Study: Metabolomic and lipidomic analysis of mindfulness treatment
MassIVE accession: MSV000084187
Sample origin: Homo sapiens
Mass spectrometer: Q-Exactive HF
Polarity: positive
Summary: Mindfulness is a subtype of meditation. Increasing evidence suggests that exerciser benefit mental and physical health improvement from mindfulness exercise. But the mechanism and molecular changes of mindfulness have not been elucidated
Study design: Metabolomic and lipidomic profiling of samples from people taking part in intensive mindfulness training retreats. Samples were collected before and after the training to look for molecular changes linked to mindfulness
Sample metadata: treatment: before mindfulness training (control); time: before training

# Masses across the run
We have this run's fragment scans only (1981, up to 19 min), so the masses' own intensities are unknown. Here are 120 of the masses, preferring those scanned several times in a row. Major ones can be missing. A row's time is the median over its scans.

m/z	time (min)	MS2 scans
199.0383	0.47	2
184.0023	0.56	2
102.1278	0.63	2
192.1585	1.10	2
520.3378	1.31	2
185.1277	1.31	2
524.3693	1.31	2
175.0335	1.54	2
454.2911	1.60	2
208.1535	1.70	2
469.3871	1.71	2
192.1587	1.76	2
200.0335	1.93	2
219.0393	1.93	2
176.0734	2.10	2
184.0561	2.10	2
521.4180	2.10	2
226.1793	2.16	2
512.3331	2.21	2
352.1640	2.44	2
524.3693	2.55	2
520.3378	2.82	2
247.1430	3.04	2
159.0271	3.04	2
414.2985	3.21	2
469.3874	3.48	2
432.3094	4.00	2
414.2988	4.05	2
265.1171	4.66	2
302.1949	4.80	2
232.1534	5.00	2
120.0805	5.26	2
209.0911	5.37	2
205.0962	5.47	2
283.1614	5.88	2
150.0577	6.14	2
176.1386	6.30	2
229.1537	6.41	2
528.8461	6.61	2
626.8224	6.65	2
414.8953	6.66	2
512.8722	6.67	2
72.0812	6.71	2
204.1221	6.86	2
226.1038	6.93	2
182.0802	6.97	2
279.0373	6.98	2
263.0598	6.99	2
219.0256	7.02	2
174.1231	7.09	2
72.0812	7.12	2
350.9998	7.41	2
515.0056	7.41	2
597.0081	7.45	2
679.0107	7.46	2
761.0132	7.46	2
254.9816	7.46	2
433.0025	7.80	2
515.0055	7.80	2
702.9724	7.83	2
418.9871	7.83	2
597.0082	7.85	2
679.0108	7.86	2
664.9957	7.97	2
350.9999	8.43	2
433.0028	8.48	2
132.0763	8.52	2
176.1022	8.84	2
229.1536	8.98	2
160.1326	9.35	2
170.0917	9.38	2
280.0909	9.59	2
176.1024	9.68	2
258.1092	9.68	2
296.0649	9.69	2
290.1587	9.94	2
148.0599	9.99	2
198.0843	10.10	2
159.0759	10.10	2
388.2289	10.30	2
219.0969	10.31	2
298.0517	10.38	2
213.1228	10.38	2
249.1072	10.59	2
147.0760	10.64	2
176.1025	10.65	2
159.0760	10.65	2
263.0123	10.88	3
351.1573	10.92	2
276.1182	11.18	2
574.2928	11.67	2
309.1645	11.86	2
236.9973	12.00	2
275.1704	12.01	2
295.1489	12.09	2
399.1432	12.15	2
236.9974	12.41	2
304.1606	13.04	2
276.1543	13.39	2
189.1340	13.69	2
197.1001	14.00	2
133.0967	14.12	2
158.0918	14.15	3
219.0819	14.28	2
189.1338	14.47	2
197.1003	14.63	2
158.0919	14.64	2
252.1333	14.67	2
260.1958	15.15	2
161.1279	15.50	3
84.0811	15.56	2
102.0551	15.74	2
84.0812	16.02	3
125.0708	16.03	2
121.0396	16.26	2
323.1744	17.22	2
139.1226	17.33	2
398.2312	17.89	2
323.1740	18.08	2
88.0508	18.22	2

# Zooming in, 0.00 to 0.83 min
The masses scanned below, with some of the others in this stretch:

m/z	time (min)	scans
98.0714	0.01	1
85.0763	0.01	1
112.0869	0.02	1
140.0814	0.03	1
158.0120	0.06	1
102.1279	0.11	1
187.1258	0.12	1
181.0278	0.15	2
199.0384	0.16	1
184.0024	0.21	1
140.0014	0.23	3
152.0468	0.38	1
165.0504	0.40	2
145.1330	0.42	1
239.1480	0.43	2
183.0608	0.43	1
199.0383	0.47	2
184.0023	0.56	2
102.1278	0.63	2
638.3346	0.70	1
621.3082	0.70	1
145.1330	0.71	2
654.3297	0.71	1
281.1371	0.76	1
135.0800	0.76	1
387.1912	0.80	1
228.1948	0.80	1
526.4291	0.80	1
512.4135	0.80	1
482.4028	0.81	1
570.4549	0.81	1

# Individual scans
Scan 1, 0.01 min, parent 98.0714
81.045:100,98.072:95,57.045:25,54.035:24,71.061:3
Likely formula C4H7N3 ([M+H]+, ion C4H8N3+).
Assigned peaks:
- 54.035 C3H4N+ loss of CH4N2
- 57.045 C2H5N2+ loss of C2H3N
- 81.045 C4H5N2+ loss of NH3
- 98.072 C4H8N3+ (precursor)

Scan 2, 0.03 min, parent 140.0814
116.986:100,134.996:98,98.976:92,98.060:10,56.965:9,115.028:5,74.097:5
Fragments with one fitting formula: 98.060 C5H8NO+. No formula scored well. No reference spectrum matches.

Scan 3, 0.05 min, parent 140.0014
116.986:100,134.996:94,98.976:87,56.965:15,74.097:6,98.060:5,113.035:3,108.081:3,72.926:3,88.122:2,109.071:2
Reads as inorganic or metal-containing ion.

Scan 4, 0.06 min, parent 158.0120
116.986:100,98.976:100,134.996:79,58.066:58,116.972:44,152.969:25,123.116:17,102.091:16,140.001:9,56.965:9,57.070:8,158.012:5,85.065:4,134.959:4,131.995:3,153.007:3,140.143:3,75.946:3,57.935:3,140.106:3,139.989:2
Reads as inorganic or metal-containing ion.

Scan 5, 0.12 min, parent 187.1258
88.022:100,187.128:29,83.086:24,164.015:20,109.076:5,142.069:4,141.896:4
Tentatively 3-cyclohexyl-1,1-dimethylthiourea, CN(C)C(=S)NC1CCCCC1 or a related isomer (C9H18N2S, [M+H]+).
Assigned peaks:
- 83.086 C6H11+ loss of C3H8N2S
- 88.022 C3H6NS+ loss of C6H13N
- 109.076 C6H9N2+
- 142.069 C7H12NS+ loss of C2H7N
- 187.128 C9H19N2S+ (precursor)
Structure candidates for C9H18N2S [M+H]+, most likely first:
- 0.43 3-cyclohexyl-1,1-dimethylthiourea, CN(C)C(=S)NC1CCCCC1
- 0.57 not listed

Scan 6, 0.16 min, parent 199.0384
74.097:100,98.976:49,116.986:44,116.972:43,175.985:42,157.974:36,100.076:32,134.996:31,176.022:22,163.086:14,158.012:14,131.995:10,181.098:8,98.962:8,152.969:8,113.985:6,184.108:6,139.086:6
Reads as inorganic or metal-containing ion.

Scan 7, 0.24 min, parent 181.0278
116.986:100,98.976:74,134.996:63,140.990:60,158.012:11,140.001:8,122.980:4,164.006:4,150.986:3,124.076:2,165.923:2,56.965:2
Probably not a sample metabolite as such: calcium adduct ion, CaC6H9N2O2+.

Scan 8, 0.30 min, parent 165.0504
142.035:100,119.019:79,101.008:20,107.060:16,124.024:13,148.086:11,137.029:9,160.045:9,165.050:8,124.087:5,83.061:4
Probably not a sample metabolite as such: magnesium adduct ion, MgC6H9N2O2+.

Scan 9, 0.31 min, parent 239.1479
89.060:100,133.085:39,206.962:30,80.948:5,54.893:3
Likely pentaethylene glycol, OCCOCCOCCOCCOCCO (C10H22O6, [M+H]+). Class: Organooxygen compounds.
Assigned peaks:
- 89.060 C4H9O2+ (piece *CCOCCO)
- 133.085 C6H13O3+ (piece *CCOCCOCCO)
Structure candidates for C10H22O6 [M+H]+, most likely first:
- 0.73 pentaethylene glycol, OCCOCCOCCOCCOCCO
- 0.27 not listed

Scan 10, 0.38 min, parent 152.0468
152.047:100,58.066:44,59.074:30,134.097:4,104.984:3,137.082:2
No formula scored well. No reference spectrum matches.

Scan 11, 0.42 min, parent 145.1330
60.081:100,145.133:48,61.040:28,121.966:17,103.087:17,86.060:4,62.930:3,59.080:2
Tentatively 1,3-Dipropan-2-ylurea, CC(C)NC(=O)NC(C)C or a related isomer (C7H16N2O, [M+H]+). Class: Organic carbonic acids and derivatives.
Assigned peaks:
- 60.081 C3H10N+ loss of C4H7NO
- 103.087 C4H11N2O+ loss of C3H6
- 145.133 C7H17N2O+ (precursor)
Structure candidates for C7H16N2O [M+H]+, most likely first:
- 0.40 1,3-Dipropan-2-ylurea, CC(C)NC(=O)NC(C)C
- 0.60 not listed

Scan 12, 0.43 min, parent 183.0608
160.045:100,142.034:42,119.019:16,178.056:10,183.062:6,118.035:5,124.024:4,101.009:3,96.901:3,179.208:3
Probably not a sample metabolite as such: magnesium adduct ion, MgC6H11N2O3+.

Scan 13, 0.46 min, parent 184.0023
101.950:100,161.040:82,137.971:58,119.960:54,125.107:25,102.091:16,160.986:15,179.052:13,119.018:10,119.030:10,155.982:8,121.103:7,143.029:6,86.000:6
No formula scored well. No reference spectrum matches.

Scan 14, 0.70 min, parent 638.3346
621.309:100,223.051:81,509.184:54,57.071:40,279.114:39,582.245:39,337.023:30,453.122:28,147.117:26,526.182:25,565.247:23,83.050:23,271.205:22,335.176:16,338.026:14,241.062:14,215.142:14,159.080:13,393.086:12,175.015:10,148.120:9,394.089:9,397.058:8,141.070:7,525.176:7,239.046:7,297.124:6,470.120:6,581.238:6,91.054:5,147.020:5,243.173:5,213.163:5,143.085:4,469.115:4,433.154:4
Likely formula C33H50O7P2 ([M+NH4]+, ion C33H54NO7P2+).
Assigned peaks:
- 57.071 C4H9+
- 83.050 C5H7O+
- 91.054 C7H7+
- 141.070 C11H9+
- 143.085 C11H11+
- 147.020 C5H8O3P+
- 147.117 C11H15+
- 159.080 C11H11O+
- 175.015 C6H8O4P+
- 215.142 C15H19O+
- 223.051 C11H12O3P+
- 241.062 C11H14O4P+
- 271.205 C19H27O+
- 279.114 C15H20O3P+
- 335.176 C19H28O3P+
- 433.154 C19H31O7P2+
- 453.122 C21H27O7P2+ loss of C12H27N
- 509.184 C25H35O7P2+ loss of C8H19N
- 565.247 C29H43O7P2+ loss of C4H11N
- 621.309 C33H51O7P2+ loss of NH3
Structure candidates for C33H50O7P2 [M+NH4]+, most likely first:
- 0.54 CC(C)(C)c1ccc(OP2OCC3(CO2)COP(=O)(Oc2ccc(C(C)(C)C)cc2C(C)(C)C)OC3)c(C(C)(C)C)c1
- 0.46 not listed

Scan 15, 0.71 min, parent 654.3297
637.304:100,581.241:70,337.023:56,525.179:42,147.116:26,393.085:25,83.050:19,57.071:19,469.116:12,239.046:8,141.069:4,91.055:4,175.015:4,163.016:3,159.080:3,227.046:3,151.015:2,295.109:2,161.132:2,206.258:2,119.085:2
Tentatively CC(C)(C)c1ccc(OP2(=O)OCC3(CO2)COP(=O)(Oc2ccc(C(C)(C)C)cc2C(C)(C)C)OC3)c(C(C)(C)C)c1 (C33H50O8P2, [M+NH4]+). Class: Organic phosphoric acids and derivatives.
Assigned peaks:
- 57.071 C4H9+
- 83.050 C5H7O+
- 147.116 C11H15+
- 239.046 C11H12O4P+
- 337.023 C11H15O8P2+
- 393.085 C15H23O8P2+
- 469.116 C21H27O8P2+ loss of C12H27N
- 525.179 C25H35O8P2+ loss of C8H19N
- 581.241 C29H43O8P2+ loss of C4H11N
- 637.304 C33H51O8P2+ loss of NH3
Structure candidates for C33H50O8P2 [M+NH4]+, most likely first:
- 0.65 CC(C)(C)c1ccc(OP2(=O)OCC3(CO2)COP(=O)(Oc2ccc(C(C)(C)C)cc2C(C)(C)C)OC3)c(C(C)(C)C)c1
- 0.35 not listed

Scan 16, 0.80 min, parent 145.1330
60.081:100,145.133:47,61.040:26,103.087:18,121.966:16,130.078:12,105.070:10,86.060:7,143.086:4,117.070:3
Tentatively 1,3-Dipropan-2-ylurea, CC(C)NC(=O)NC(C)C or a related isomer (C7H16N2O, [M+H]+). Class: Organic carbonic acids and derivatives.
Assigned peaks:
- 60.081 C3H10N+ loss of C4H7NO
- 86.060 C4H8NO+ loss of C3H9N
- 103.087 C4H11N2O+ loss of C3H6
- 145.133 C7H17N2O+ (precursor)
Structure candidates for C7H16N2O [M+H]+, most likely first:
- 0.39 1,3-Dipropan-2-ylurea, CC(C)NC(=O)NC(C)C
- 0.61 not listed

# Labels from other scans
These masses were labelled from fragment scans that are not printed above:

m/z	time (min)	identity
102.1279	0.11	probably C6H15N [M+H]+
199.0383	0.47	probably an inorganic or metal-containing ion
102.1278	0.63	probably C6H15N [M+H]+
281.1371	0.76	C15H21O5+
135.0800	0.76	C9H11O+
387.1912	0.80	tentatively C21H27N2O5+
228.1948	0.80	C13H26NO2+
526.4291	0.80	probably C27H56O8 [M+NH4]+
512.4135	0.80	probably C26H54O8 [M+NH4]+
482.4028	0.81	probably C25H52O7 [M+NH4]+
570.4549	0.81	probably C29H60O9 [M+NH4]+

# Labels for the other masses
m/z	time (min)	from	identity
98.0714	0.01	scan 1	probably C4H7N3 [M+H]+
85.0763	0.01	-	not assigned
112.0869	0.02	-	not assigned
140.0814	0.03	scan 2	not assigned
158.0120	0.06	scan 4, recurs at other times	probably an inorganic or metal-containing ion (perhaps background, or a peak's tail)
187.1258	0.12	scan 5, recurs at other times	tentatively 3-cyclohexyl-1,1-dimethylthiourea or an isomer, C9H18N2S [M+H]+ (perhaps background, or a peak's tail)
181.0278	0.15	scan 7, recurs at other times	probably a calcium adduct ion (perhaps background, or a peak's tail)
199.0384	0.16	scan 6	probably an inorganic or metal-containing ion
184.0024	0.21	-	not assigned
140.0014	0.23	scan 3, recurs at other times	probably an inorganic or metal-containing ion (perhaps background, or a peak's tail)
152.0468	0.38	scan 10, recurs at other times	not assigned (perhaps background, or a peak's tail)
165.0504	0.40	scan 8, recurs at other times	probably a magnesium adduct ion (perhaps background, or a peak's tail)
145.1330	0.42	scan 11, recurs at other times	tentatively 1,3-Dipropan-2-ylurea or an isomer, C7H16N2O [M+H]+, usually a lab contaminant (perhaps background, or a peak's tail)
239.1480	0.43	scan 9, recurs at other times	likely pentaethylene glycol, C10H22O6 [M+H]+, usually a lab contaminant (perhaps background, or a peak's tail)
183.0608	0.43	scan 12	probably a magnesium adduct ion
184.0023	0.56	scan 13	not assigned
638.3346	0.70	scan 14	probably C33H50O7P2 [M+NH4]+
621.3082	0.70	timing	probably [M+H]+ of the molecule that gives 638.3346 (C33H50O7P2)
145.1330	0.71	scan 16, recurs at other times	tentatively 1,3-Dipropan-2-ylurea or an isomer, C7H16N2O [M+H]+, usually a lab contaminant (perhaps background, or a peak's tail)
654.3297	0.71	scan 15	tentatively CC(C)(C)c1ccc(OP2(=O)OCC3(CO2)COP(=O)(Oc2ccc(C(C)(C)C)cc2C(C)(C)C)OC3)c(C(C)(C)C)c1, C33H50O8P2 [M+NH4]+, usually a lab contaminant

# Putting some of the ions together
- At 0.70 min, 2 masses probably come from one molecule, C33H50O7P2: 638.3346 [M+NH4]+ and 621.3082 [M+H]+.